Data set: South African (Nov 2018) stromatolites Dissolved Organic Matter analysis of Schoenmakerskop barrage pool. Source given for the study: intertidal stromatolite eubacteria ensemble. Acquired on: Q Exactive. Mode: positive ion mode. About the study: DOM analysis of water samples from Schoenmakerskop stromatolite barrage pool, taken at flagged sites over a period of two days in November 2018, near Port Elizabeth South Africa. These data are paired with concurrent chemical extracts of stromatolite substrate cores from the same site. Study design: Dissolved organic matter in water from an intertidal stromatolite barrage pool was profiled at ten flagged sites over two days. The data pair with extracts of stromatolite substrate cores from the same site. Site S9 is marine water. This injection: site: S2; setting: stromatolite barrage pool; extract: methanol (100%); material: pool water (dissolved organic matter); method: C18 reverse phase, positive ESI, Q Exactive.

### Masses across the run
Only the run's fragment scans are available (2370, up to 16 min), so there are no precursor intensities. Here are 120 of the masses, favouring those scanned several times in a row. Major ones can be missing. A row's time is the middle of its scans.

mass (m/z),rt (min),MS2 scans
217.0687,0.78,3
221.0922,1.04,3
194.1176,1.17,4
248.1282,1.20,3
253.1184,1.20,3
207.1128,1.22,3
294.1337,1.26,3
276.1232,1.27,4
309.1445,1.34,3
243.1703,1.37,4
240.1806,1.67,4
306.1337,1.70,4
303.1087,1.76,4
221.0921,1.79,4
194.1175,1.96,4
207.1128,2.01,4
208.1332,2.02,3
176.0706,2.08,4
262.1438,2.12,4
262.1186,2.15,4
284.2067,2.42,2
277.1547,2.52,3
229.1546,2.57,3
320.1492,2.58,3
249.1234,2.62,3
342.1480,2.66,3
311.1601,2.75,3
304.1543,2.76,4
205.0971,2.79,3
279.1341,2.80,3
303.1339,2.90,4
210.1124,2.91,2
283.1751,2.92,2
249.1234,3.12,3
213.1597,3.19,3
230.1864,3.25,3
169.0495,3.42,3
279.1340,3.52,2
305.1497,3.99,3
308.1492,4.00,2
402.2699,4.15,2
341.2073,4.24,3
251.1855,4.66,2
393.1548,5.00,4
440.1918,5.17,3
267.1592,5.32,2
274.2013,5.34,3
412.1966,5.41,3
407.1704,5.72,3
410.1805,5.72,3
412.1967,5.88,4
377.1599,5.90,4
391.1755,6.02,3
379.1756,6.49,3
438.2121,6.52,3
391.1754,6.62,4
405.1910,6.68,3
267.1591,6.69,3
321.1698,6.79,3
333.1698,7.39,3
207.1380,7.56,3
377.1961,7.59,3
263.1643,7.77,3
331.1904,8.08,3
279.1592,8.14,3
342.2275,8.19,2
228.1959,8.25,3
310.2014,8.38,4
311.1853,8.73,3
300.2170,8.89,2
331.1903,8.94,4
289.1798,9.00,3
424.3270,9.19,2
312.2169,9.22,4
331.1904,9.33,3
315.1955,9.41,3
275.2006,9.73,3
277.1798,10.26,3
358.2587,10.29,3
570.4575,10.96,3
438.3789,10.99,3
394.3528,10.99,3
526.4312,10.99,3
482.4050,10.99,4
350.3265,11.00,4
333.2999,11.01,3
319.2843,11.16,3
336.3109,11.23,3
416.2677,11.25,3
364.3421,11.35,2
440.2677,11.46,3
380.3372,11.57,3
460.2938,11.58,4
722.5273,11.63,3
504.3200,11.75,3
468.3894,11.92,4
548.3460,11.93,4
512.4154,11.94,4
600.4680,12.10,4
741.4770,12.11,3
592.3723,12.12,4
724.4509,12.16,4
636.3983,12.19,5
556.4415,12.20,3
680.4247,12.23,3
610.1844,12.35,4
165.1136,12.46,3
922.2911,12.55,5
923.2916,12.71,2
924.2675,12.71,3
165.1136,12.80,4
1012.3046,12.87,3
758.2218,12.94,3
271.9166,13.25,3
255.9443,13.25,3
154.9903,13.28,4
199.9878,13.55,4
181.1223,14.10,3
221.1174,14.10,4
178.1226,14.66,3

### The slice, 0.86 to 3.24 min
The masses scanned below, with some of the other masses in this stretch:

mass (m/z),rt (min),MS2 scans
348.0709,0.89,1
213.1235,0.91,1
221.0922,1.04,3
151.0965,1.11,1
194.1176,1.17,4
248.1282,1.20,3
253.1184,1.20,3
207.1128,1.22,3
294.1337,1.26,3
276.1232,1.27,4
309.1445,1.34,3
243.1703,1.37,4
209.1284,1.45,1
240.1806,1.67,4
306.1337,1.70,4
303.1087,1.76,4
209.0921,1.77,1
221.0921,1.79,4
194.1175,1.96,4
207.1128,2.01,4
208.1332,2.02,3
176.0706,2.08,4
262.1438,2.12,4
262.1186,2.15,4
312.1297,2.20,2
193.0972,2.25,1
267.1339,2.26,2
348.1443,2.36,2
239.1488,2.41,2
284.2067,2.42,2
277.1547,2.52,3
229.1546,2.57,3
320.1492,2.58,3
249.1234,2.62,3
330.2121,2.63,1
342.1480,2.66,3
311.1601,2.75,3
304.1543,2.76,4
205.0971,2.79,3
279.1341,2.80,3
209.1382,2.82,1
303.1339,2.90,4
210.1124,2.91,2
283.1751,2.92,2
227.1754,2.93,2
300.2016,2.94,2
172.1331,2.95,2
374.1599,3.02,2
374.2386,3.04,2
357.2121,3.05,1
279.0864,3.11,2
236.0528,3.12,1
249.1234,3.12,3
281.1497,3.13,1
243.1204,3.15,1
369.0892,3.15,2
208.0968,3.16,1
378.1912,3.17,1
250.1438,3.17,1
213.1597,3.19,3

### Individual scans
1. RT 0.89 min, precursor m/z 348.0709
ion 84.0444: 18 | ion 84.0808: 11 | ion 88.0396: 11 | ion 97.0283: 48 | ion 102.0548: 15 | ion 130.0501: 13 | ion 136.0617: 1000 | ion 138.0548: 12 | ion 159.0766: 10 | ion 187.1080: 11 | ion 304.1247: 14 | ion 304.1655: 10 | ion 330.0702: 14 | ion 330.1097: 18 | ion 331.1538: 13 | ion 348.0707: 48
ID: Likely adenosine 5'-monophosphate, Nc1ncnc2c1ncn2C1OC(COP(=O)(O)O)C(O)C1O (C10H14N5O7P, [M+H]+). Class: Purine nucleotides.
Ranked candidates for C10H14N5O7P [M+H]+: adenosine 5'-monophosphate, Nc1ncnc2c1ncn2C1OC(COP(=O)(O)O)C(O)C1O 81%; none of these 19%
Peak assignments: 97.0283 = C5H5O2+; 136.0617 = C5H6N5+ protonated adenine; 348.0707 = precursor

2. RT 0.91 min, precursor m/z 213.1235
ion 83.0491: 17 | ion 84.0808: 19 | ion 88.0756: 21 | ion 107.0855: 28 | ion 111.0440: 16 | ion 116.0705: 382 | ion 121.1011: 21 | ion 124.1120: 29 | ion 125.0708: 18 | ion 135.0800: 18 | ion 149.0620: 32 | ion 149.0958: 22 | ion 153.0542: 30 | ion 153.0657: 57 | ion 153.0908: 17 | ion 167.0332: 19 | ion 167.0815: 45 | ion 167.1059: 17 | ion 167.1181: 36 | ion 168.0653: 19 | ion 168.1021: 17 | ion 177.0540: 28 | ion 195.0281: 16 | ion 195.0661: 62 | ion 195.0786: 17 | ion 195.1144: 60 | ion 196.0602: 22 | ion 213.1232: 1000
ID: C10H17N2O3+; most likely C10H16N2O3 as [M+H]+. No structure assigned. Class: Carboxylic acids and derivatives.
Ranked candidates for C10H16N2O3 [M+H]+: Pro-Pro, O=C(O)C1CCCN1C(=O)C1CCCN1 24%; none of these 76%
Peak assignments: 83.0491 = C5H7O+; 84.0808 = C5H10N+; 88.0756 = C4H10NO+; 107.0855 = C8H11+; 111.0440 = C6H7O2+; 116.0705 = C5H10NO2+ (loss of C5H7NO); 124.1120 = C8H14N+ (loss of C2H3NO3); 125.0708 = C6H9N2O+ (loss of C4H8O2); 135.0800 = C9H11O+ (loss of CH6N2O2); 153.0542 = C8H9O3+ (loss of C2H8N2); 153.0657 = C7H9N2O2+ (loss of C3H8O); 153.0908 = C9H13O2+ (loss of CH4N2O); 167.0815 = C8H11N2O2+ (loss of C2H6O); 167.1181 = C9H15N2O+ (loss of CH2O2); 168.0653 = C8H10NO3+ (loss of C2H7N); 168.1021 = C9H14NO2+ (loss of CH3NO); 213.1232 = precursor

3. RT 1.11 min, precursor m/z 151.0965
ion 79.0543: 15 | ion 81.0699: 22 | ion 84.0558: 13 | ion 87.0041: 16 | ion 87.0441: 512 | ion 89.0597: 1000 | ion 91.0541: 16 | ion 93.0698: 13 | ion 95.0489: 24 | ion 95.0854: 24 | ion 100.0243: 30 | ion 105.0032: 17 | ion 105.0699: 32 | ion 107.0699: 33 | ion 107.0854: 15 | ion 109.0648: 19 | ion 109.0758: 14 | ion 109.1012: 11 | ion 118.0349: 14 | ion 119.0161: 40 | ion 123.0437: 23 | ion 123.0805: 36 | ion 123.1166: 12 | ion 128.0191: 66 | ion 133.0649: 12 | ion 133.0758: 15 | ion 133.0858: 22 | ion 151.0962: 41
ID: Ion formula C6H15O4+; adduct and structure open. Class: Organooxygen compounds.
Peak assignments: 87.0441 = C4H7O2+; 89.0597 = C4H9O2+ (loss of C2H6O2); 151.0962 = precursor

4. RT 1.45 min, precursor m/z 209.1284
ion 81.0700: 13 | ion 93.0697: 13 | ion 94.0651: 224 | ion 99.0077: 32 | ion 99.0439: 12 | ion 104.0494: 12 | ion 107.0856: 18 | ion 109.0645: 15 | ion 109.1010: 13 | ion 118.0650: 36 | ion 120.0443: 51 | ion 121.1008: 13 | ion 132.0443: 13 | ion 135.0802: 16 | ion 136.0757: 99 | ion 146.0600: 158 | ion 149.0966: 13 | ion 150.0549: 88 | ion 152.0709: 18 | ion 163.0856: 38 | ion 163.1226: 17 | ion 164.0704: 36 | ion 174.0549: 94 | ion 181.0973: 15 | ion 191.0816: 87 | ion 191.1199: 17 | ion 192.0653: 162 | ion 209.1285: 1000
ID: Ion formula C11H17N2O2+; adduct and structure open.
Peak assignments: 81.0700 = C6H9+; 93.0697 = C7H9+; 94.0651 = C6H8N+; 99.0439 = C5H7O2+; 104.0494 = C7H6N+; 107.0856 = C8H11+; 109.0645 = C7H9O+; 109.1010 = C8H13+; 118.0650 = C8H8N+ (loss of C3H9NO2); 120.0443 = C7H6NO+ (loss of C4H11NO); 132.0443 = C8H6NO+; 135.0802 = C9H11O+ (loss of C2H6N2O); 136.0757 = C8H10NO+ (loss of C3H7NO); 146.0600 = C9H8NO+; 149.0966 = C10H13O+ (loss of CH4N2O); 150.0549 = C8H8NO2+ (loss of C3H9N); 152.0709 = C8H10NO2+ (loss of C3H7N); 163.0856 = C9H11N2O+ (loss of C2H6O); 163.1226 = C10H15N2+ (loss of CH2O2); 164.0704 = C9H10NO2+ (loss of C2H7N); 181.0973 = C9H13N2O2+ (loss of C2H4); 209.1285 = precursor

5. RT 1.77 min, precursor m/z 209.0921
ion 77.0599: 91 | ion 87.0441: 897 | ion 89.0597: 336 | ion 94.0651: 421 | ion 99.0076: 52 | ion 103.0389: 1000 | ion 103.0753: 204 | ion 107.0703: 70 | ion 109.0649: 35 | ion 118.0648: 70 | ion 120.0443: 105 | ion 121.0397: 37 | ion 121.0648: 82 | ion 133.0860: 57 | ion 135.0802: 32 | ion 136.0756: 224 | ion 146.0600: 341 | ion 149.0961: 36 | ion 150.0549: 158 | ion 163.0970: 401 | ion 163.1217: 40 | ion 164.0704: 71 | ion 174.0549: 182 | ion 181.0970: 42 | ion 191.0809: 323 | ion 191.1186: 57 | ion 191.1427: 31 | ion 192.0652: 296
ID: Likely Kynurenine, Nc1ccccc1C(=O)CC(N)C(=O)O (C10H12N2O3, [M+H]+).
Ranked candidates for C10H12N2O3 [M+H]+: Kynurenine, Nc1ccccc1C(=O)CC(N)C(=O)O 77%; none of these 23%
Peak assignments: 77.0599 = C3H9O2+; 87.0441 = C4H7O2+; 89.0597 = C4H9O2+; 94.0651 = C6H8N+; 99.0076 = C4H3O3+; 103.0389 = C4H7O3+; 118.0648 = C8H8N+ (loss of C2H5NO3); 120.0443 = C7H6NO+ (loss of C3H7NO2); 121.0648 = C8H9O+ (loss of C2H4N2O2); 136.0756 = C8H10NO+ (loss of C2H3NO2); 146.0600 = C9H8NO+ (loss of CH5NO2); 150.0549 = C8H8NO2+ (loss of C2H5NO); 164.0704 = C9H10NO2+ (loss of CH3NO); 174.0549 = C10H8NO2+ (loss of H2O + NH3); 181.0970 = C9H13N2O2+ (loss of CO); 191.0809 = C10H11N2O2+ (loss of H2O); 192.0652 = C10H10NO3+ (loss of NH3)

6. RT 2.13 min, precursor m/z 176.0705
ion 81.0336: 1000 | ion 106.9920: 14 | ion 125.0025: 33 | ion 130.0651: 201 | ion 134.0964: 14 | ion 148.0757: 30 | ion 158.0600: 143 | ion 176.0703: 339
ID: Ion formula C10H10NO2+; adduct and structure open.
Peak assignments: 81.0336 = C5H5O+ (loss of C5H5NO); 130.0651 = C9H8N+ (loss of CH2O2); 158.0600 = C10H8NO+ (loss of H2O); 176.0703 = precursor

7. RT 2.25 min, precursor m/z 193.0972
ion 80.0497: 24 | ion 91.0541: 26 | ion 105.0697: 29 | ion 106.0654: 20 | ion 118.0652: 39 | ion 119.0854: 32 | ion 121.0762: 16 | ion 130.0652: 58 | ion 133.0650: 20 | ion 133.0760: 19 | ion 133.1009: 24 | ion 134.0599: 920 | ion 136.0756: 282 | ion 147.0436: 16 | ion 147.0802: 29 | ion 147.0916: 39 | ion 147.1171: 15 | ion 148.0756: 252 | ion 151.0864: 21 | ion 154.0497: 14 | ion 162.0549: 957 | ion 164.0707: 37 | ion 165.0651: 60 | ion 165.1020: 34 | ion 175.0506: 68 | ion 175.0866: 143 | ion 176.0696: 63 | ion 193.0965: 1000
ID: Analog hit: cotinine | CN1C(=O)CCC1c1cccnc1 | [M+H]+ | delta +15.9949 | +O. Ion C10H13N2O2+, neutral C10H12N2O2. Treat the relationship as a lead only.
Peak assignments: 118.0652 = C8H8N+ (loss of C2H5NO2); 130.0652 = C9H8N+ (loss of CH5NO2); 133.0760 = C8H9N2+ (loss of C2H4O2); 134.0599 = C8H8NO+ (loss of C2H5NO); 136.0756 = C8H10NO+ (loss of C2H3NO); 148.0756 = C9H10NO+ (loss of CH3NO); 151.0864 = C8H11N2O+ (loss of C2H2O); 162.0549 = C9H8NO2+ (loss of CH5N); 164.0707 = C9H10NO2+ (loss of CH3N); 165.0651 = C8H9N2O2+ (loss of C2H4); 165.1020 = C9H13N2O+ (loss of CO); 175.0866 = C10H11N2O+ (loss of H2O); 176.0696 = C10H10NO2+ (loss of NH3); 193.0965 = precursor

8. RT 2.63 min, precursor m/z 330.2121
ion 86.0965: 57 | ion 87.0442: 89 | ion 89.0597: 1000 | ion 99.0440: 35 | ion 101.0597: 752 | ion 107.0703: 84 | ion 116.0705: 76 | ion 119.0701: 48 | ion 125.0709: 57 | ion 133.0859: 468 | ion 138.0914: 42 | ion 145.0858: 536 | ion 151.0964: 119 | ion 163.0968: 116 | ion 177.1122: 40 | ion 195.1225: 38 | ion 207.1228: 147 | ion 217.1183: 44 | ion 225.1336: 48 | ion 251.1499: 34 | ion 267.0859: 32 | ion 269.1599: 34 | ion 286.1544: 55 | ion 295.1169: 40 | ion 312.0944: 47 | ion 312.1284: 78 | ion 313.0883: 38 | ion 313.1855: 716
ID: C13H32NO8+; most likely C13H28O8 as [M+NH4]+. No structure assigned. Class: Glycerolipids.
Ranked candidates for C13H28O8 [M+NH4]+: OCCOCCOCCOCC(O)COCCOCCO (in silico) 7%; OCCOCCOCCOCCOCC(O)COCCO (in silico) 4%; pentaerythritol ethoxylate (3/4 EO/OH), OCCOCC(COCCO)(COCCO)COCCO 3%; none of these 86%
Peak assignments: 87.0442 = C4H7O2+; 89.0597 = C4H9O2+; 101.0597 = C5H9O2+; 107.0703 = C4H11O3+; 119.0701 = C5H11O3+; 133.0859 = C6H13O3+; 145.0858 = C7H13O3+; 151.0964 = C6H15O4+; 163.0968 = C7H15O4+; 177.1122 = C8H17O4+; 225.1336 = C9H21O6+; 313.1855 = C13H29O8+ (loss of NH3)

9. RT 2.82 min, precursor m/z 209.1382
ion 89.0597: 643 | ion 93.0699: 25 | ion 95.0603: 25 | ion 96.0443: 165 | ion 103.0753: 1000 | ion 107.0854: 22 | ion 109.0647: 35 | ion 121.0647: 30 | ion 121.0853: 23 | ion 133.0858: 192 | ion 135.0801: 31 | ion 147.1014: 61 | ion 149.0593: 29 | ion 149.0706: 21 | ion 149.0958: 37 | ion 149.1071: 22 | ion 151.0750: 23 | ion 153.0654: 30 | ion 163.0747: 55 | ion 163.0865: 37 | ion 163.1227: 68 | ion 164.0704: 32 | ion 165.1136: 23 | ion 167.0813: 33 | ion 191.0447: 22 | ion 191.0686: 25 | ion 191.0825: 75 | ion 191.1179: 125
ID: C9H21O5+; most likely C9H20O5 as [M+H]+. No structure assigned.
Ranked candidates for C9H20O5 [M+H]+: COCCOCCOCCOCCO 44%; none of these 56%
Peak assignments: 89.0597 = C4H9O2+; 103.0753 = C5H11O2+; 133.0858 = C6H13O3+ (loss of C3H8O2); 147.1014 = C7H15O3+ (loss of C2H6O2)

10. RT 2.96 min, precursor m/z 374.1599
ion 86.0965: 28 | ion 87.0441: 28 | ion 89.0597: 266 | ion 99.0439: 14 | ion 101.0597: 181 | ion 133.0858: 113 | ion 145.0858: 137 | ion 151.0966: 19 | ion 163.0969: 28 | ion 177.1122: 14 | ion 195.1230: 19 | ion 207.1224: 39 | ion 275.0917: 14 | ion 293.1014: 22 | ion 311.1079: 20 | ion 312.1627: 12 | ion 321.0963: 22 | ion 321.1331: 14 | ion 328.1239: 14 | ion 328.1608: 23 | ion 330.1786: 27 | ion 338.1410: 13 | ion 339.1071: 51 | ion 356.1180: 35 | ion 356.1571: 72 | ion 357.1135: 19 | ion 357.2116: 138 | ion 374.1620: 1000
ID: Fragments with one fitting formula: 163.0969 C7H15O4+, 151.0966 C6H15O4+, 145.0858 C7H13O3+, 133.0858 C6H13O3+, 101.0597 C5H9O2+, 99.0439 C5H7O2+, 89.0597 C4H9O2+, 87.0441 C4H7O2+, 86.0965 C5H12N+. Possible markers: 133.0858 (polyethylene glycol unit), 89.0597 (polyethylene glycol unit).

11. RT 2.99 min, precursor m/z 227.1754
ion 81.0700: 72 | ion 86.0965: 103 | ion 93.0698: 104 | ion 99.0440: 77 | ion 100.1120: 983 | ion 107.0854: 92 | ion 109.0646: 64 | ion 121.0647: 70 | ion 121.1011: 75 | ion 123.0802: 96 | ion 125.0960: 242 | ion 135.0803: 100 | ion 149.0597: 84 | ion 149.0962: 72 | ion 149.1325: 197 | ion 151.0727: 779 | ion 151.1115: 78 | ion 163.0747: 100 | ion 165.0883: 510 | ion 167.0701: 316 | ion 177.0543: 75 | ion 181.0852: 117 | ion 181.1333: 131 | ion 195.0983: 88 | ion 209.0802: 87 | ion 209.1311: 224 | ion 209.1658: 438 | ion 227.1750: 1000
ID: Tentative composition C12H23N2O2+.

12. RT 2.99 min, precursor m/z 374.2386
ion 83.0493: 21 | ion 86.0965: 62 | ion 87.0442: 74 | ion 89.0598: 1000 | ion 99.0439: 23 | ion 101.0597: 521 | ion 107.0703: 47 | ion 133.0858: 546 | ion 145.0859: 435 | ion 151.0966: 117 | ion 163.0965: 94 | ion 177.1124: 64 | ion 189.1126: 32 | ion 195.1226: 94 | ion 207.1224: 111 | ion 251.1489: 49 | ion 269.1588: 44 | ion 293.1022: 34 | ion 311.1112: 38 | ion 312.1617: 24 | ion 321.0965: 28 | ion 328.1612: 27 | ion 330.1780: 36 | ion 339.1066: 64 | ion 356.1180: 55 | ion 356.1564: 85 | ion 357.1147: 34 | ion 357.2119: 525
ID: C15H36NO9+; most likely C15H32O9 as [M+NH4]+. No structure assigned. Class: Glycerolipids.
Ranked candidates for C15H32O9 [M+NH4]+: 1,3-bis[2-[2-(2-hydroxyethoxy)ethoxy]ethoxy]propan-2-ol, OCCOCCOCCOCC(O)COCCOCCOCCO 10%; OCCOCCOCCOCCOCC(O)COCCOCCO (in silico) 5%; none of these 85%
Peak assignments: 87.0442 = C4H7O2+; 89.0598 = C4H9O2+; 101.0597 = C5H9O2+; 107.0703 = C4H11O3+; 133.0858 = C6H13O3+; 145.0859 = C7H13O3+; 151.0966 = C6H15O4+; 163.0965 = C7H15O4+; 177.1124 = C8H17O4+; 195.1226 = C8H19O5+; 269.1588 = C11H25O7+; 357.2119 = C15H33O9+ (loss of NH3)

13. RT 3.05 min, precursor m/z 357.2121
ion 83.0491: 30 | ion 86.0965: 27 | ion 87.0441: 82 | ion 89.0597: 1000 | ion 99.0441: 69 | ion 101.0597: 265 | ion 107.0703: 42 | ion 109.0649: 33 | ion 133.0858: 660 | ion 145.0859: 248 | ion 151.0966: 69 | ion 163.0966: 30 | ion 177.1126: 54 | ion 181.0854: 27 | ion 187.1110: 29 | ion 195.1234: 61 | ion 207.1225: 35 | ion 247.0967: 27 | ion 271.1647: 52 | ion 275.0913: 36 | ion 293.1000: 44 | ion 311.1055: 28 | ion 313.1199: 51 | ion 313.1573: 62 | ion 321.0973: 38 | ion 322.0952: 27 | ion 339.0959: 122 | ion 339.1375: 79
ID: Appears at about the same time as scan 12, and the two masses fit one molecule, C15H32O9, as [M+NH4]+ there and [M+H]+ here. So this ion is probably C15H33O9+.
Ranked candidates for C15H32O9 [M+H]+: 1,3-bis[2-[2-(2-hydroxyethoxy)ethoxy]ethoxy]propan-2-ol, OCCOCCOCCOCC(O)COCCOCCOCCO 10%; OCCOCCOCCOCCOCC(O)COCCOCCO (in silico) 7%; none of these 83%
Peak assignments: 87.0441 = C4H7O2+; 89.0597 = C4H9O2+; 99.0441 = C5H7O2+; 101.0597 = C5H9O2+; 107.0703 = C4H11O3+; 133.0858 = C6H13O3+; 145.0859 = C7H13O3+; 151.0966 = C6H15O4+; 177.1126 = C8H17O4+; 195.1234 = C8H19O5+

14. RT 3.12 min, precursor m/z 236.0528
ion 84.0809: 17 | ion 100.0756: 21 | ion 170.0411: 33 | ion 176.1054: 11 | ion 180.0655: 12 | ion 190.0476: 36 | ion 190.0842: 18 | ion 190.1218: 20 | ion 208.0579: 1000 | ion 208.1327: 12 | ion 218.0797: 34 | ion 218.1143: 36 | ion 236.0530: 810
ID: Ranked ion formulas (unconfirmed): C9H11NNaO5+ 0.25. Precursor loses CO to 208.0579.

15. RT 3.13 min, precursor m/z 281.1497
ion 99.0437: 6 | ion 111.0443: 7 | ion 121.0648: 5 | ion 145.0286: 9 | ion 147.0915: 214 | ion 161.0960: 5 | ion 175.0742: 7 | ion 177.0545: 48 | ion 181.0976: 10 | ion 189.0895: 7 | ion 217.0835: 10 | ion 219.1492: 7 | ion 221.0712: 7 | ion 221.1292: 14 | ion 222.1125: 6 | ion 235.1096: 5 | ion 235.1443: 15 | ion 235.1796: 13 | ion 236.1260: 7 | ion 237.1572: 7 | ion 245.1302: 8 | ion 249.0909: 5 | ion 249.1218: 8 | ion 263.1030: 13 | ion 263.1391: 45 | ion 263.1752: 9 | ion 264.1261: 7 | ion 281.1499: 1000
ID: Tentative composition C14H21N2O4+.
Peak assignments: 145.0286 = C9H5O2+; 147.0915 = C9H11N2+; 177.0545 = C10H9O3+; 181.0976 = C9H13N2O2+; 221.1292 = C12H17N2O2+ (loss of C2H4O2); 235.1443 = C13H19N2O2+ (loss of CH2O2); 263.1391 = C14H19N2O3+ (loss of H2O); 281.1499 = precursor

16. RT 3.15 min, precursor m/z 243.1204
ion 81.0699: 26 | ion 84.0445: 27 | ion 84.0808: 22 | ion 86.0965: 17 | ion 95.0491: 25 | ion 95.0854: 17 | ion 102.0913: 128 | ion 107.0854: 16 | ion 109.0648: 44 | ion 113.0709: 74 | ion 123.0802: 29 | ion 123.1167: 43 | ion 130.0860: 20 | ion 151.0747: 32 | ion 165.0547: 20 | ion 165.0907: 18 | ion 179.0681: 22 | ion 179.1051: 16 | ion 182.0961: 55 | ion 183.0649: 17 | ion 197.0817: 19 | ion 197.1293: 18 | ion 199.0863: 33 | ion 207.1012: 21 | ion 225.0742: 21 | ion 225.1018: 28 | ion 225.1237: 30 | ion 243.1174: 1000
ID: Precursor loses CH2O2 + H2O to 179.1051. Fragments with one fitting formula: 113.0709 C5H9N2O+, 107.0854 C8H11+, 102.0913 C5H12NO+, 86.0965 C5H12N+, 84.0808 C5H10N+, 84.0445 C4H6NO+, 81.0699 C6H9+. Possible markers: 84.0808 (lysine or pipecolate immonium), 84.0445 (glutamate or glutamine fragment).

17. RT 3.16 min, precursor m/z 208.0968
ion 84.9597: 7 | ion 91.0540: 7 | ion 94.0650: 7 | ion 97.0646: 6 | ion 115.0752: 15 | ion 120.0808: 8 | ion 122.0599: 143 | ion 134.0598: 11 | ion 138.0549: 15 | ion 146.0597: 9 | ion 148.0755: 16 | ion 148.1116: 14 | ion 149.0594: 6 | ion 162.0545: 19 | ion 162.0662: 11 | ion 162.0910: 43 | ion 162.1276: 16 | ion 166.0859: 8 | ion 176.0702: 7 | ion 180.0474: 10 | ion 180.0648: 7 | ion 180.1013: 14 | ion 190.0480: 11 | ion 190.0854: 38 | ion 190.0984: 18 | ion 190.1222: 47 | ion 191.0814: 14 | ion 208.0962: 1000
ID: C11H14NO3+; most likely C11H13NO3 as [M+H]+. No structure assigned.
Peak assignments: 91.0540 = C7H7+; 94.0650 = C6H8N+; 115.0752 = C6H11O2+ (loss of C5H3NO); 120.0808 = C8H10N+ (loss of C3H4O3); 122.0599 = C7H8NO+ (loss of C4H6O2); 134.0598 = C8H8NO+ (loss of C3H6O2); 138.0549 = C7H8NO2+ (loss of C4H6O); 146.0597 = C9H8NO+ (loss of C2H6O2); 148.0755 = C9H10NO+ (loss of C2H4O2); 149.0594 = C9H9O2+ (loss of C2H5NO); 162.0545 = C9H8NO2+ (loss of C2H6O); 162.0910 = C10H12NO+ (loss of CH2O2); 166.0859 = C9H12NO2+ (loss of C2H2O); 176.0702 = C10H10NO2+ (loss of CH4O); 180.0648 = C9H10NO3+ (loss of C2H4); 180.1013 = C10H14NO2+ (loss of CO); 190.0854 = C11H12NO2+ (loss of H2O); 208.0962 = precursor

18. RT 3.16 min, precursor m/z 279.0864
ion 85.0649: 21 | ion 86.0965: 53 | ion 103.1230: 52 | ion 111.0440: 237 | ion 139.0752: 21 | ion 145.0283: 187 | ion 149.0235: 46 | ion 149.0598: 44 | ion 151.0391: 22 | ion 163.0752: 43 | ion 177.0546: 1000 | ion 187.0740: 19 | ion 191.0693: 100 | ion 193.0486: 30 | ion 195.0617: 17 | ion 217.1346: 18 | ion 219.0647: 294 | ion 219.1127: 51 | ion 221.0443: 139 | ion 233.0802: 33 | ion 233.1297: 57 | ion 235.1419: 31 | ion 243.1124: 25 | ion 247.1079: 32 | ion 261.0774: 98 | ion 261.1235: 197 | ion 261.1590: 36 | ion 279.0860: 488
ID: C14H15O6+; most likely C14H14O6 as [M+H]+. No structure assigned.
Ranked candidates for C14H14O6 [M+H]+: COc1cc(C=CC(=O)O)ccc1OC(=O)CC(C)=O (in silico) 9%; COc1cc(C=CC(=O)OC(=O)CC(C)=O)ccc1O 3%; none of these 88%
Peak assignments: 111.0440 = C6H7O2+; 145.0283 = C9H5O2+; 149.0235 = C8H5O3+; 149.0598 = C9H9O2+; 163.0752 = C10H11O2+; 177.0546 = C10H9O3+; 191.0693 = C11H11O3+ (loss of C3H4O3); 219.0647 = C12H11O4+ (loss of C2H4O2); 221.0443 = C11H9O5+ (loss of C3H6O); 279.0860 = precursor

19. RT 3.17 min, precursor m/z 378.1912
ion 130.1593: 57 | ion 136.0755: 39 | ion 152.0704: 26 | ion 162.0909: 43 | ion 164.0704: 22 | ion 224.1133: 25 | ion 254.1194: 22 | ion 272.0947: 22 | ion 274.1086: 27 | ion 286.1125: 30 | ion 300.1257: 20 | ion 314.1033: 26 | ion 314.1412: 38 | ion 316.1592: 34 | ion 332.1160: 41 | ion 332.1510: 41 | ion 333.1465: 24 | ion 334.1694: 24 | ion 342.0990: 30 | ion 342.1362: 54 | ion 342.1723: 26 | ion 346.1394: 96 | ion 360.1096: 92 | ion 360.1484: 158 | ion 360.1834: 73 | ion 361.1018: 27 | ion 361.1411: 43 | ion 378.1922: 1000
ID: Tentative composition C20H28NO6+. This spectrum alone may not be enough to confirm it.

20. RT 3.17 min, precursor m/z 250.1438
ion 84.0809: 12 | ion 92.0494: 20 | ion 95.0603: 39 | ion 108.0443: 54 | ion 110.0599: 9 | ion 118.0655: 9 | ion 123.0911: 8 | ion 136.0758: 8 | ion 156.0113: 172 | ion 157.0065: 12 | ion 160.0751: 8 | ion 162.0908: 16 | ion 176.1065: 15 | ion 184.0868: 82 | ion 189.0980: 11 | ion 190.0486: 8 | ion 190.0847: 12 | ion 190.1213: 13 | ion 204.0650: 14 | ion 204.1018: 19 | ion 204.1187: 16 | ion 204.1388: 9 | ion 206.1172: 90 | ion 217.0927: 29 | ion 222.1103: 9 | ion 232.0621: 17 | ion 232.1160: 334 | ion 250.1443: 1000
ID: Ion formula C14H20NO3+; adduct and structure open. Another ion of the same compound would help confirm this.

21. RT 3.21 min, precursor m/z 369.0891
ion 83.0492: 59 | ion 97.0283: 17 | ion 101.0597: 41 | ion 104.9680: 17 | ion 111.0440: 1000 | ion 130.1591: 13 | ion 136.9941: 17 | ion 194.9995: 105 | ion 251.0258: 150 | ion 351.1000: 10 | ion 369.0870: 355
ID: Ranked ion formulas (unconfirmed): C20H18O5P+ 0.65. Top candidate: [M+H]+ of C20H17O5P. Under C20H18O5P+: peaks explained: 111.0440 C6H7O2+, 101.0597 C5H9O2+, 83.0492 C5H7O+.

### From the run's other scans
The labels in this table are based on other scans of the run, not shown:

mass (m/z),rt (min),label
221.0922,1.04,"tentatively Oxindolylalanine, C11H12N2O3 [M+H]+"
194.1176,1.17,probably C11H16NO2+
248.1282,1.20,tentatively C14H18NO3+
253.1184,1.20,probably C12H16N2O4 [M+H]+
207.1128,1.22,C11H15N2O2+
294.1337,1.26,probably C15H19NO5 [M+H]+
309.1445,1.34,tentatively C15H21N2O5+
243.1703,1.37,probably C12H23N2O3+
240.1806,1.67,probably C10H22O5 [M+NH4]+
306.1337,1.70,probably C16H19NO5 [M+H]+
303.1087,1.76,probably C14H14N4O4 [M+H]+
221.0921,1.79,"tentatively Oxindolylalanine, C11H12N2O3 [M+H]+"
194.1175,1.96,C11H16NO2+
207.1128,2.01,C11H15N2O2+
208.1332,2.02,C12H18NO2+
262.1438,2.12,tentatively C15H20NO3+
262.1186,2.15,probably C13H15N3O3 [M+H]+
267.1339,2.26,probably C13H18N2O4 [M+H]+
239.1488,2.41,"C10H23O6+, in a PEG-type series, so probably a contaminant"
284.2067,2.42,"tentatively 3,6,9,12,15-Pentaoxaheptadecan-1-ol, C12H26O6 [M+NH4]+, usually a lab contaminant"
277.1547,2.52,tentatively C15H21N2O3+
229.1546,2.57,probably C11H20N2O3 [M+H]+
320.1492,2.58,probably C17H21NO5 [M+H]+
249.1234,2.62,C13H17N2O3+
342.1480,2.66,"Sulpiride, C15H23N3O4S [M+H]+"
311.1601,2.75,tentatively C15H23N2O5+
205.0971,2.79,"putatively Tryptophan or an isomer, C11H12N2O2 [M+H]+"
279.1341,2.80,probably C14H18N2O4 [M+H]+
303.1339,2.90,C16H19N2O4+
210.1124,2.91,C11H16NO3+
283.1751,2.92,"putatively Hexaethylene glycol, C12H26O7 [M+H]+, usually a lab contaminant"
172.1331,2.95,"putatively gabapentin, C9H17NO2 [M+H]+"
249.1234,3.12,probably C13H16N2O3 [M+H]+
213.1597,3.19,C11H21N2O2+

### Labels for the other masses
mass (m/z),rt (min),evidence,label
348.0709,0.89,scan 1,"likely adenosine 5'-monophosphate, C10H14N5O7P [M+H]+"
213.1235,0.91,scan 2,probably C10H16N2O3 [M+H]+
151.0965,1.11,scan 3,C6H15O4+
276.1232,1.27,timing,probably [M+H-H2O]+ of the molecule that gives 294.1337 (C15H19NO5)
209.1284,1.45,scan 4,C11H17N2O2+
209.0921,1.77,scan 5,"likely Kynurenine, C10H12N2O3 [M+H]+"
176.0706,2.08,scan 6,C10H10NO2+
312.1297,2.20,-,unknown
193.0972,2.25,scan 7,probably C10H12N2O2 [M+H]+
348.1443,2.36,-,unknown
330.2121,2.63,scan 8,"probably C13H28O8 [M+NH4]+, in a PEG-type series, so probably a contaminant"
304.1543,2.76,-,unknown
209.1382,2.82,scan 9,probably C9H20O5 [M+H]+
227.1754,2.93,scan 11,tentatively C12H23N2O2+
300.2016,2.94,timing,"probably [M+NH4]+ of the molecule that gives 283.1751 (putatively Hexaethylene glycol), usually a lab contaminant"
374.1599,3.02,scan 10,unknown
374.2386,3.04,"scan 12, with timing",probably [M+NH4]+ of the molecule that gives 357.2121 (C15H32O9)
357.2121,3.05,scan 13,probably C15H32O9 [M+H]+
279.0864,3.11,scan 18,probably C14H14O6 [M+H]+
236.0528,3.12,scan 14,unknown
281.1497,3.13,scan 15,tentatively C14H21N2O4+
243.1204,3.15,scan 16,unknown
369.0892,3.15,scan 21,unknown
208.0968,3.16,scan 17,probably C11H13NO3 [M+H]+
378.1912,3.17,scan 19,tentatively C20H28NO6+
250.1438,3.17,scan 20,probably C14H20NO3+

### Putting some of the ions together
- At 1.26 min, 2 masses probably come from one molecule, C15H19NO5: 294.1337 [M+H]+ and 276.1232 [M+H-H2O]+.
- At 2.92 min, 2 masses probably come from one molecule, putatively Hexaethylene glycol (C12H26O7), usually a lab contaminant: 283.1751 [M+H]+ and 300.2016 [M+NH4]+.
- At 3.05 min, 2 masses probably come from one molecule, C15H32O9: 357.2121 [M+H]+ and 374.2386 [M+NH4]+.